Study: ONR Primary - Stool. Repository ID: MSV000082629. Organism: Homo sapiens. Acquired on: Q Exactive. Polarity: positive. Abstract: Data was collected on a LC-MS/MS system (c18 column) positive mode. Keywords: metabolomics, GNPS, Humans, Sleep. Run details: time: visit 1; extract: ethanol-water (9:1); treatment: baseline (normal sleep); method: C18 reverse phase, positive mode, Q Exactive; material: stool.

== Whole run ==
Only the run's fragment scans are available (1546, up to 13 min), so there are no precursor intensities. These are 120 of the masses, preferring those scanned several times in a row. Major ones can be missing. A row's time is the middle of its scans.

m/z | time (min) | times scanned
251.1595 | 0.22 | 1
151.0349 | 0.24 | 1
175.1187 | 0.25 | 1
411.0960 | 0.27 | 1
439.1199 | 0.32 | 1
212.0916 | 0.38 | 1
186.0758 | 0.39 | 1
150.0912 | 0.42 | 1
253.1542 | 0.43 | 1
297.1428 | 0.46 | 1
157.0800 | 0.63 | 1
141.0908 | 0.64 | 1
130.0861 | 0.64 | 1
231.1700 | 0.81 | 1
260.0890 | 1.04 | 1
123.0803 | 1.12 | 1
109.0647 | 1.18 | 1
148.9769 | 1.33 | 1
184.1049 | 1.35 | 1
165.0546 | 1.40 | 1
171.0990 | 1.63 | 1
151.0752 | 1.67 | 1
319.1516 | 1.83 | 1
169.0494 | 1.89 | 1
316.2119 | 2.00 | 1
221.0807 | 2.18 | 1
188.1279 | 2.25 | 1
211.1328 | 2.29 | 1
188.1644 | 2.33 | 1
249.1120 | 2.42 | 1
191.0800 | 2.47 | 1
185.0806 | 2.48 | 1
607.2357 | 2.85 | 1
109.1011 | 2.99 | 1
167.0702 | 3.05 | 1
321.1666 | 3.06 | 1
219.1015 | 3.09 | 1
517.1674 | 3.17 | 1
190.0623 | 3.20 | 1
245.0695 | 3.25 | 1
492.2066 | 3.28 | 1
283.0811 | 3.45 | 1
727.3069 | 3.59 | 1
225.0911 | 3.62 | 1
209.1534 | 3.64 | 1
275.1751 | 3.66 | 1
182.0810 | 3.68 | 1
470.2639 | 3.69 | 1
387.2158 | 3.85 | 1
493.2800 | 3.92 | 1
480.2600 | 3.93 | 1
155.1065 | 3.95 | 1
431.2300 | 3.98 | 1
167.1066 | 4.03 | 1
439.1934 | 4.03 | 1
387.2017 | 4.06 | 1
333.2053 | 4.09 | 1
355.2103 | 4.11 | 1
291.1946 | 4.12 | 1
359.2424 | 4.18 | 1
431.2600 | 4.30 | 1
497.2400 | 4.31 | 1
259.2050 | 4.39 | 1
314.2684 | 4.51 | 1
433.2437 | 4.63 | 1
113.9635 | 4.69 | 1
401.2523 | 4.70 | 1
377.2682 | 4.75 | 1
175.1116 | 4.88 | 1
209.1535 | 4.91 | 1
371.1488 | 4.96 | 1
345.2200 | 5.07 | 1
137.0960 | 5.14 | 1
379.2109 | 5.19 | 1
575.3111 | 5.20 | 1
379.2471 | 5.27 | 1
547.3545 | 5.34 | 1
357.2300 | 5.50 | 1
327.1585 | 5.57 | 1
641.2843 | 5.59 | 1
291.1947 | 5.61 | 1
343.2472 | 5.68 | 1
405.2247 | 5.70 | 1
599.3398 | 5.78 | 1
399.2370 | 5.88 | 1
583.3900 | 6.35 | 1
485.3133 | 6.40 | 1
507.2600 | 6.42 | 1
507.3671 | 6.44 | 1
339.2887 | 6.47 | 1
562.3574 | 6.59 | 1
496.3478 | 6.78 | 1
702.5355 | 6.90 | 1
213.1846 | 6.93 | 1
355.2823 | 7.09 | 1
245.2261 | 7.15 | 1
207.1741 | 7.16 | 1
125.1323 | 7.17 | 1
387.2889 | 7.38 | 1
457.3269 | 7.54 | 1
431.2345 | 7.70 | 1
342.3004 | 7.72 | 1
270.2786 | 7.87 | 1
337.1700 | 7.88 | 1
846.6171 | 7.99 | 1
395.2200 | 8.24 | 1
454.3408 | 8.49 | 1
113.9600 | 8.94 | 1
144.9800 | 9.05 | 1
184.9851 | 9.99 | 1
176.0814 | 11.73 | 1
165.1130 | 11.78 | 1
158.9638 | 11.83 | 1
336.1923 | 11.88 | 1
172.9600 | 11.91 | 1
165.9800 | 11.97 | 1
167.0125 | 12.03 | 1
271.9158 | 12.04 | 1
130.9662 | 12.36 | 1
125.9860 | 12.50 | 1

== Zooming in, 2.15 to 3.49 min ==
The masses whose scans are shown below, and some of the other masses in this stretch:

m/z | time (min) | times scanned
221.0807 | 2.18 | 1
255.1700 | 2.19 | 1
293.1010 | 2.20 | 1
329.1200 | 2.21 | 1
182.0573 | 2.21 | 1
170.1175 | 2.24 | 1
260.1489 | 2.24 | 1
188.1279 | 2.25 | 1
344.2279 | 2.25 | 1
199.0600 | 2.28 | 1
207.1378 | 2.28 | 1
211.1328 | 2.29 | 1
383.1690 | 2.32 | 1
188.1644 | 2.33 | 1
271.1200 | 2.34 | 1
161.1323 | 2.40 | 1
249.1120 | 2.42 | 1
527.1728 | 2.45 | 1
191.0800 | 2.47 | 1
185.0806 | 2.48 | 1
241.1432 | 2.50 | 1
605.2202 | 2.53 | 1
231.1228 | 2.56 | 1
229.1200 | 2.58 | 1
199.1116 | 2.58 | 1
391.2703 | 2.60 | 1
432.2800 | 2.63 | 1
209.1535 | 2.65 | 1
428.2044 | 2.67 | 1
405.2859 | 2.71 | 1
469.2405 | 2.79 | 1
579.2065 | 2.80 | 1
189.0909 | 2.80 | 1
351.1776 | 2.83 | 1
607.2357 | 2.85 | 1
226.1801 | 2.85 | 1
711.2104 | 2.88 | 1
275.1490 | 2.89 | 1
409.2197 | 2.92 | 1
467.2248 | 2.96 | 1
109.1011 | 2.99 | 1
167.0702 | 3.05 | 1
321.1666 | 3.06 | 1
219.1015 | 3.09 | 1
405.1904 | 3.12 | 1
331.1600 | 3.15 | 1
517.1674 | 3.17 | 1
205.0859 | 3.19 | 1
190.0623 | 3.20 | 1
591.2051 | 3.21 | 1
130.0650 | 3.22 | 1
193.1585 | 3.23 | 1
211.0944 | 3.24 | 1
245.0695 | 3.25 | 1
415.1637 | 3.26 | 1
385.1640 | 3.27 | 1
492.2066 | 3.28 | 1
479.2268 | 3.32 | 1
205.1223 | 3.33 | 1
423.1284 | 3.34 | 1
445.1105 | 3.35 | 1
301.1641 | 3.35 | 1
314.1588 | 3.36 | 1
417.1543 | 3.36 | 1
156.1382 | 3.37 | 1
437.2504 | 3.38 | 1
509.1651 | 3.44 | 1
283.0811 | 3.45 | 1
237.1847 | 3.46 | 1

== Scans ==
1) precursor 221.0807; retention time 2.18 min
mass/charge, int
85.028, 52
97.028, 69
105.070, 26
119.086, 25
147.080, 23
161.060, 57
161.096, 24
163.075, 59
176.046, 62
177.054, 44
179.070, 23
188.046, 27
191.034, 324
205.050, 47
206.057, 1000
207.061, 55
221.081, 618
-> Ion formula C12H13O4+; adduct and structure open. Confidence 1.00.
Annotated peaks:
85.028: C4H5O2+
97.028: C5H5O2+
161.060: C10H9O2+ (C2H4O2 lost)
163.075: C10H11O2+ (C2H2O2 lost)
177.054: C10H9O3+ (C2H4O lost)
191.034: C10H7O4+ (C2H6 lost)
205.050: C11H9O4+ (CH4 lost)
206.057: C11H10O4+•
221.081: C12H13O4+ (precursor)

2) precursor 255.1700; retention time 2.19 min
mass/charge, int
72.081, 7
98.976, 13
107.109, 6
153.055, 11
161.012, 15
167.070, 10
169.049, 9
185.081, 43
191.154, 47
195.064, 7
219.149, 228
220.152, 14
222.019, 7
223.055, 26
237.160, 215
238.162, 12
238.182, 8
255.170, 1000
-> Ion formula C13H23N2O3+; adduct and structure open. Confidence 0.98.
Chance of each structure for C13H22N2O3 [M+H]+:
O=C(O)CCCCCCCCC(O)c1cnc[nH]1 (in silico), p=11%
none of these, p=89%
Annotated peaks:
153.055: C8H9O3+
167.070: C9H11O3+ (C4H12N2 lost)
191.154: C12H19N2+ (CH2O2 + H2O lost)
219.149: C13H19N2O+ (2 H2O lost)
237.160: C13H21N2O2+ (H2O lost)
255.170: C13H23N2O3+ (precursor)

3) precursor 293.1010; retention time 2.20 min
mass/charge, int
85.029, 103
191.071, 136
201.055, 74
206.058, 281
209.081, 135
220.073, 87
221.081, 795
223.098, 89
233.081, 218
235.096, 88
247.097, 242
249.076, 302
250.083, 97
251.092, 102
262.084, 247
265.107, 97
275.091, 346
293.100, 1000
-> Tentative composition C15H17O6+. This ion alone may not settle the call. Confidence 0.69.
Annotated peaks:
85.029: C4H5O2+
191.071: C11H11O3+
201.055: C12H9O3+ (C3H8O3 lost)
206.058: C11H10O4+•
209.081: C11H13O4+ (C4H4O2 lost)
220.073: C12H12O4+•
221.081: C12H13O4+ (C3H4O2 lost)
233.081: C13H13O4+ (C2H4O2 lost)
235.096: C13H15O4+ (C2H2O2 lost)
247.097: C14H15O4+ (CH2O2 lost)
249.076: C13H13O5+ (C2H4O lost)
250.083: C13H14O5+•
251.092: C13H15O5+ (C2H2O lost)
262.084: C14H14O5+•
265.107: C14H17O5+ (CO lost)
275.091: C15H15O5+ (H2O lost)
293.100: C15H17O6+ (precursor)

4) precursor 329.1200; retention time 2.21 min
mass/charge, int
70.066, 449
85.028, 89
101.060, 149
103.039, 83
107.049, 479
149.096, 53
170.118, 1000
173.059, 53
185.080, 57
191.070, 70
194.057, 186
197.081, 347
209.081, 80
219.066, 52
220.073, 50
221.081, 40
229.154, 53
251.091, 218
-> Small ions: 149.096 C10H13O+, 107.049 C7H7O+, 103.039 C4H7O3+, 101.060 C5H9O2+, 85.028 C4H5O2+, 70.066 C4H8N+. Often a marker: 70.066 (proline immonium); isomers are possible.

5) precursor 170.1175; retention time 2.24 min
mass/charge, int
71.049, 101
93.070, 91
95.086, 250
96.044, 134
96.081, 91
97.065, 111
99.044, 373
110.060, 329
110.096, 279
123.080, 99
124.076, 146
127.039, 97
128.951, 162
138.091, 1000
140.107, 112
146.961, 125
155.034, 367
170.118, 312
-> Ion formula C9H16NO2+; adduct and structure open. Confidence 0.99.
Annotated peaks:
71.049: C4H7O+ (C5H9NO lost)
93.070: C7H9+ (C2H7NO2 lost)
95.086: C7H11+ (C2H5NO2 lost)
96.044: C5H6NO+ (C4H10O lost)
96.081: C6H10N+ (C3H6O2 lost)
97.065: C6H9O+ (C3H7NO lost)
99.044: C5H7O2+ (C4H9N lost)
110.060: C6H8NO+ (C3H8O lost)
110.096: C7H12N+ (C2H4O2 lost)
123.080: C8H11O+ (CH5NO lost)
124.076: C7H10NO+ (C2H6O lost)
138.091: C8H12NO+ (CH4O lost)
140.107: C8H14NO+ (CH2O lost)
170.118: C9H16NO2+ (precursor)

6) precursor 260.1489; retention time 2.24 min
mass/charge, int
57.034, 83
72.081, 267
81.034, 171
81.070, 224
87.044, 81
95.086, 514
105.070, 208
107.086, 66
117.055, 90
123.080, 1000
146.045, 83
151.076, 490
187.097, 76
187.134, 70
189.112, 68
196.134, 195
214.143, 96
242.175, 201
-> C12H22NO5+; most likely C12H21NO5 as [M+H]+. No structure assigned. Confidence 0.92.
Annotated peaks:
57.034: C3H5O+
72.081: C4H10N+
81.034: C5H5O+
81.070: C6H9+
87.044: C4H7O2+
95.086: C7H11+
105.070: C8H9+
107.086: C8H11+
117.055: C5H9O3+
123.080: C8H11O+
146.045: C5H8NO4+
151.076: C9H11O2+
187.097: C9H15O4+ (C3H7NO lost)
189.112: C9H17O4+ (C3H5NO lost)
196.134: C11H18NO2+ (CH2O2 + H2O lost)
214.143: C11H20NO3+ (CH2O2 lost)

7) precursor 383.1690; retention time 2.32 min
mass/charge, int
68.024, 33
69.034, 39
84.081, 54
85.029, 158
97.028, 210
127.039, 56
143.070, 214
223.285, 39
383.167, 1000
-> Small ions: 143.070 C7H11O3+, 127.039 C6H7O3+, 97.028 C5H5O2+, 85.029 C4H5O2+, 84.081 C5H10N+, 68.024 C2H2N3+. Often a marker: 84.081 (lysine or pipecolate immonium); isomers are possible.

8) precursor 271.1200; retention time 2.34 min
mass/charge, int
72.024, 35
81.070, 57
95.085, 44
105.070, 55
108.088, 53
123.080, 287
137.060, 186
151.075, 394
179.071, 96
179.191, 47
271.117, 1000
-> Ranked ion formulas (unconfirmed): C13H20ClN2O2+ 0.40; C12H20N2O3P+ 0.11. Small ions: 151.075 C9H11O2+, 123.080 C8H11O+, 105.070 C8H9+, 95.085 C7H11+, 81.070 C6H9+.

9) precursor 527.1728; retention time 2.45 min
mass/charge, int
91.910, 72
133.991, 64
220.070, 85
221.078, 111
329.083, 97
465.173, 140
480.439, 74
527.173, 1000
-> Tentative composition C22H32NaO13+. Confidence 0.82.
Annotated peaks:
220.070: C10H13NaO4+•
221.078: C10H14NaO4+
329.083: C12H18NaO9+
465.173: C21H30NaO10+ (CH2O3 lost)
527.173: C22H32NaO13+ (precursor)

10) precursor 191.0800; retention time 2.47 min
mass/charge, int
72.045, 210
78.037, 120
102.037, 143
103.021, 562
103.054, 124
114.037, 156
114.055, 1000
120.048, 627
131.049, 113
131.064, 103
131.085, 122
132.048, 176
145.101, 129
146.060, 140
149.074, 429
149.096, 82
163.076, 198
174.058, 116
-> Precursor loses CH3NO to 146.060. Small ions: 114.055 C5H8NO2+, 103.054 C8H7+, 72.045 C3H6NO+.

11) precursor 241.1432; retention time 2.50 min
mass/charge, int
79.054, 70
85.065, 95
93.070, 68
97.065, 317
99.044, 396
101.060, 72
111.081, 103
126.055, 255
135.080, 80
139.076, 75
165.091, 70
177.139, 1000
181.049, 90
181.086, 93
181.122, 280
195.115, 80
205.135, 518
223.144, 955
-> Ion formula C13H21O4+; adduct and structure open. A better scan would help confirm this.

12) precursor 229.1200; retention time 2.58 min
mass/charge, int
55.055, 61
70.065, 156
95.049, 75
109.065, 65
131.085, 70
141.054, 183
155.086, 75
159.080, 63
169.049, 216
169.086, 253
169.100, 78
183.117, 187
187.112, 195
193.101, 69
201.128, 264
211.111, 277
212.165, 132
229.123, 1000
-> Precursor loses C2H4O2 to 169.100. Small ions: 155.086 C12H11+, 141.054 C7H9O3+, 131.085 C10H11+, 109.065 C7H9O+, 95.049 C6H7O+, 70.065 C4H8N+, 55.055 C4H7+. Often a marker: 70.065 (proline immonium); isomers are possible.

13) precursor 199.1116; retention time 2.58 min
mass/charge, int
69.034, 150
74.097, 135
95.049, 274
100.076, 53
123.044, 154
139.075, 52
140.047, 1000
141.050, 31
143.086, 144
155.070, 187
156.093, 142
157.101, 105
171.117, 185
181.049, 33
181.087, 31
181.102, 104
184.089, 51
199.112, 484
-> Tentative composition C14H15O+.

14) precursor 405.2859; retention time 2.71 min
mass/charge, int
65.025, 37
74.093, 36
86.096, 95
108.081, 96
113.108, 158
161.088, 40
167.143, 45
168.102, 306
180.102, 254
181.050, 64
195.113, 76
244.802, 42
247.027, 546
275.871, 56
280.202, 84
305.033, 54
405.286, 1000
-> Small ions: 167.143 C11H19O+, 113.108 C6H13N2+, 108.081 C7H10N+, 86.096 C5H12N+. Often a marker: 86.096 (leucine or isoleucine immonium); isomers are possible.

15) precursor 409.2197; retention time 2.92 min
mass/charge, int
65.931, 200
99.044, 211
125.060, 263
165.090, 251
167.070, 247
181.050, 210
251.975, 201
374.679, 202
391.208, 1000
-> Ranked ion formulas (unconfirmed): C20H34NaO7+ 0.45. Small ions: 125.060 C7H9O2+, 99.044 C5H7O2+.

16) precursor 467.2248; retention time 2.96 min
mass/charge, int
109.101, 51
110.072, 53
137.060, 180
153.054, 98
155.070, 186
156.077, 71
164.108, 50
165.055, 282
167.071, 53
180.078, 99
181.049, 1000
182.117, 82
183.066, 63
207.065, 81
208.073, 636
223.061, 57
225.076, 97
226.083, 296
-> Tentative composition C19H40KO10+. This ion alone may not settle the call. Confidence 0.58.
Annotated peaks:
109.101: C8H13+
137.060: C8H9O2+
153.054: C8H9O3+
155.070: C8H11O3+
165.055: C9H9O3+
167.071: C9H11O3+
181.049: C9H9O4+
183.066: C9H11O4+
207.065: C11H11O4+
208.073: C11H12O4+•
225.076: C11H13O5+
226.083: C11H14O5+•

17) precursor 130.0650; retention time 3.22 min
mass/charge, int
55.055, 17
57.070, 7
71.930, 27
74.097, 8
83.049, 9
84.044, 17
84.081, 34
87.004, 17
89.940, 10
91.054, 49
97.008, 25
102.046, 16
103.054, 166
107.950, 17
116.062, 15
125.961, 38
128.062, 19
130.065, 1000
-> Ion formula C9H8N+; adduct and structure open. Confidence 0.99.
Annotated peaks:
91.054: C7H7+ (C2HN lost)
103.054: C8H7+ (HCN lost)

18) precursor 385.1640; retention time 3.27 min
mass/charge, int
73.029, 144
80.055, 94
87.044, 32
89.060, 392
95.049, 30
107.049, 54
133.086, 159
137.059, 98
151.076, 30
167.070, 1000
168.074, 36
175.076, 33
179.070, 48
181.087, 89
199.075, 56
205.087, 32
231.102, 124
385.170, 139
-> Ion formula C22H25O6+; adduct and structure open. Confidence 0.99.
Annotated peaks:
73.029: C3H5O2+
107.049: C7H7O+
137.059: C8H9O2+
167.070: C9H11O3+
179.070: C10H11O3+
181.087: C10H13O3+
199.075: C13H11O2+
231.102: C14H15O3+

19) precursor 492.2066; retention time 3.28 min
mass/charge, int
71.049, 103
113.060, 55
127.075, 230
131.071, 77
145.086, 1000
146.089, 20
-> C21H34NO12+; most likely C21H30O12 as [M+NH4]+. No structure assigned. Confidence 0.92.
Annotated peaks:
71.049: C4H7O+
113.060: C6H9O2+
127.075: C7H11O2+
131.071: C6H11O3+
145.086: C7H13O3+

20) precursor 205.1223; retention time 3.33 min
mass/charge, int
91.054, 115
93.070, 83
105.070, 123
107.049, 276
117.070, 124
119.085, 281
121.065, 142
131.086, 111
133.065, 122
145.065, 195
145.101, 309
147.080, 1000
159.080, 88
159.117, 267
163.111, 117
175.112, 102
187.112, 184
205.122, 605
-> Ion formula C13H17O2+; adduct and structure open. Confidence 1.00.
Annotated peaks:
91.054: C7H7+
93.070: C7H9+
105.070: C8H9+
107.049: C7H7O+ (C6H10O lost)
117.070: C9H9+ (C4H8O2 lost)
119.085: C9H11+ (C4H6O2 lost)
121.065: C8H9O+ (C5H8O lost)
131.086: C10H11+ (C3H6O2 lost)
133.065: C9H9O+ (C4H8O lost)
145.065: C10H9O+ (C3H8O lost)
145.101: C11H13+ (C2H4O2 lost)
147.080: C10H11O+ (C3H6O lost)
159.080: C11H11O+ (C2H6O lost)
159.117: C12H15+ (CH2O2 lost)
163.111: C11H15O+ (C2H2O lost)
175.112: C12H15O+ (CH2O lost)
187.112: C13H15O+ (H2O lost)
205.122: C13H17O2+ (precursor)

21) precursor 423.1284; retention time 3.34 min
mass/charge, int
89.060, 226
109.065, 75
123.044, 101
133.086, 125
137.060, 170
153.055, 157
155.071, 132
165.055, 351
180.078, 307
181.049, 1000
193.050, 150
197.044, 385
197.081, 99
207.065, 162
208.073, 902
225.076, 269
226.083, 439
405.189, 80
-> C20H23O10+; most likely C20H22O10 as [M+H]+. No structure assigned. Confidence 0.97.
Chance of each structure for C20H22O10 [M+H]+:
COc1cc(C(=O)C(CO)Oc2c(OC)cc(C(=O)O)cc2OC)cc(OC)c1O, p=47%
none of these, p=53%
Annotated peaks:
89.060: C4H9O2+
109.065: C7H9O+
123.044: C7H7O2+
133.086: C6H13O3+
137.060: C8H9O2+
153.055: C8H9O3+
155.071: C8H11O3+
165.055: C9H9O3+
180.078: C10H12O3+•
181.049: C9H9O4+
193.050: C10H9O4+
197.044: C9H9O5+
197.081: C10H13O4+
207.065: C11H11O4+
208.073: C11H12O4+•
225.076: C11H13O5+
226.083: C11H14O5+•

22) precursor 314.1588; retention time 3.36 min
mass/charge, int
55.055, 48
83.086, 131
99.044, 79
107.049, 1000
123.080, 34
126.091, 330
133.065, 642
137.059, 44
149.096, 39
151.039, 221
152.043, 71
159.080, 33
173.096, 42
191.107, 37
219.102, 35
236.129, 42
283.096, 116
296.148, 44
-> Ion formula C15H24NO6+; adduct and structure open. Confidence 0.98.
Annotated peaks:
55.055: C4H7+
83.086: C6H11+
99.044: C5H7O2+
107.049: C7H7O+
126.091: C7H12NO+
133.065: C9H9O+
137.059: C8H9O2+
151.039: C8H7O3+
173.096: C12H13O+
236.129: C13H18NO3+ (C2H6O3 lost)

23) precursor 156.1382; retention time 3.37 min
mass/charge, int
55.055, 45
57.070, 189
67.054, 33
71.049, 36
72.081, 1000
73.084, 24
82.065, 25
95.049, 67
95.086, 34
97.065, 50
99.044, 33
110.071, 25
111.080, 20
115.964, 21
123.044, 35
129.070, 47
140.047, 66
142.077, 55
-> Ion formula C9H18NO+; adduct and structure open. Confidence 0.99.
Annotated peaks:
55.055: C4H7+
57.070: C4H9+ (C5H9NO lost)
72.081: C4H10N+ (C5H8O lost)
97.065: C6H9O+ (C3H9N lost)

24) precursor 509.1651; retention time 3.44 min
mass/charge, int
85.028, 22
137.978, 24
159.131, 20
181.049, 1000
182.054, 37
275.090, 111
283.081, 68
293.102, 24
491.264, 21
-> Ion formula C24H29O12+; adduct and structure open. Confidence 0.99.
Annotated peaks:
181.049: C9H9O4+
275.090: C15H15O5+
283.081: C13H15O7+

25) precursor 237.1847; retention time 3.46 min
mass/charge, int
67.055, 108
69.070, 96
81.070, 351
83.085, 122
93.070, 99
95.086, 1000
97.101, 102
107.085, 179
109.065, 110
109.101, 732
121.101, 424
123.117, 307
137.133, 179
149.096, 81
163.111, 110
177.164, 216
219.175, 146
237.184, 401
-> Ion formula C15H25O2+; adduct and structure open. Confidence 1.00.
Annotated peaks:
67.055: C5H7+
69.070: C5H9+
81.070: C6H9+
83.085: C6H11+
93.070: C7H9+
95.086: C7H11+
97.101: C7H13+
107.085: C8H11+
109.065: C7H9O+
109.101: C8H13+
121.101: C9H13+
123.117: C9H15+
137.133: C10H17+
149.096: C10H13O+ (C5H12O lost)
163.111: C11H15O+ (C4H10O lost)
177.164: C13H21+ (C2H4O2 lost)
219.175: C15H23O+ (H2O lost)
237.184: C15H25O2+ (precursor)

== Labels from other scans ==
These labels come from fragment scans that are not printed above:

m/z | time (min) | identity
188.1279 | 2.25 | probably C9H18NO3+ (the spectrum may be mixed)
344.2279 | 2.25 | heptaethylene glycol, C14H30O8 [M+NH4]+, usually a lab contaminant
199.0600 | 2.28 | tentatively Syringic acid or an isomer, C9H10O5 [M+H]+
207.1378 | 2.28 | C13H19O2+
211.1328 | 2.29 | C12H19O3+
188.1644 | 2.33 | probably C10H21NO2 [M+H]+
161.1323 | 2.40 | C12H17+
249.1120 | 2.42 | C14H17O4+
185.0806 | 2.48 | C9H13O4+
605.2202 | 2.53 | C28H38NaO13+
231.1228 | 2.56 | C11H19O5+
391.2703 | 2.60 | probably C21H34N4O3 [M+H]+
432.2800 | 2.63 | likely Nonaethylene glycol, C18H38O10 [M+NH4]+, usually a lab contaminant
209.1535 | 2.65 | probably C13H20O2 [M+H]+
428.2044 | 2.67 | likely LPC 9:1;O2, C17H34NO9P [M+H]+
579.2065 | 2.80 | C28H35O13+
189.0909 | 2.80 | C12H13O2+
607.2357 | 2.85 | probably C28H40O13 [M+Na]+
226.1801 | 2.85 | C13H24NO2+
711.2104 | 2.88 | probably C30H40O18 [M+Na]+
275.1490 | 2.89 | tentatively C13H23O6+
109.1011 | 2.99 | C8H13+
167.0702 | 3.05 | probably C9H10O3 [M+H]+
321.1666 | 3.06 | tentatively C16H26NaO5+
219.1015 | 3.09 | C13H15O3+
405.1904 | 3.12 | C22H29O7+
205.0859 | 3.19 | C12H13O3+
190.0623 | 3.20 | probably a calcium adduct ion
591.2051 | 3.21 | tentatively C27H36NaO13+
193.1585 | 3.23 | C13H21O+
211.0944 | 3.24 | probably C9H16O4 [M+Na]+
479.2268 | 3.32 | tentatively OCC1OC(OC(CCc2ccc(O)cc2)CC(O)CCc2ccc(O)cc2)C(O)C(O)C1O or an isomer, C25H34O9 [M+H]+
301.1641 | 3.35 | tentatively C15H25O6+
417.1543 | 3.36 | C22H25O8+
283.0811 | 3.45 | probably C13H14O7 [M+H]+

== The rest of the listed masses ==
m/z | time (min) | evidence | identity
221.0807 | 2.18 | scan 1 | C12H13O4+
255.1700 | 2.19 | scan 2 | C13H23N2O3+
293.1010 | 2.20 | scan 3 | tentatively C15H17O6+
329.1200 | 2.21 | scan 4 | unassigned
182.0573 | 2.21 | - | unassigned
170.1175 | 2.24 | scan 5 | C9H16NO2+
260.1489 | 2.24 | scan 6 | probably C12H21NO5 [M+H]+
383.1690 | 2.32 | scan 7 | unassigned
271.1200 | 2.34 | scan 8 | unassigned
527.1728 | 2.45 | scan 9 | tentatively C22H32NaO13+
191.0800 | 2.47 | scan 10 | unassigned
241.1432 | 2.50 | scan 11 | probably C13H21O4+
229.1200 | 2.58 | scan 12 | unassigned
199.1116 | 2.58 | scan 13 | tentatively C14H15O+
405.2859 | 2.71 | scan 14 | unassigned
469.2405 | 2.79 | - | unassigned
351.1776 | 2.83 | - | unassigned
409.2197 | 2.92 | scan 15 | unassigned
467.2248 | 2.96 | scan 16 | tentatively C19H40KO10+
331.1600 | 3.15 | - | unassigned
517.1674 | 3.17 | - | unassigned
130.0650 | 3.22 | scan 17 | C9H8N+
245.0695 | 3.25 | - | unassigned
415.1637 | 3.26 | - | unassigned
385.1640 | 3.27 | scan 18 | C22H25O6+
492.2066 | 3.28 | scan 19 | probably C21H30O12 [M+NH4]+
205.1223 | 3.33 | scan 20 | C13H17O2+
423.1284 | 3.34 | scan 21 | probably C20H22O10 [M+H]+
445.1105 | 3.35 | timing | probably [M+Na]+ of the molecule that gives 423.1284 (C20H22O10)
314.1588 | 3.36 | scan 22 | C15H24NO6+
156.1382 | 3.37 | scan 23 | C9H18NO+
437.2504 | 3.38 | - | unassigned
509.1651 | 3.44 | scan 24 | C24H29O12+
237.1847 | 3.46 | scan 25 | C15H25O2+

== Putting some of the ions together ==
- At 3.34 min, 2 masses probably come from one molecule, C20H22O10: 423.1284 [M+H]+ and 445.1105 [M+Na]+.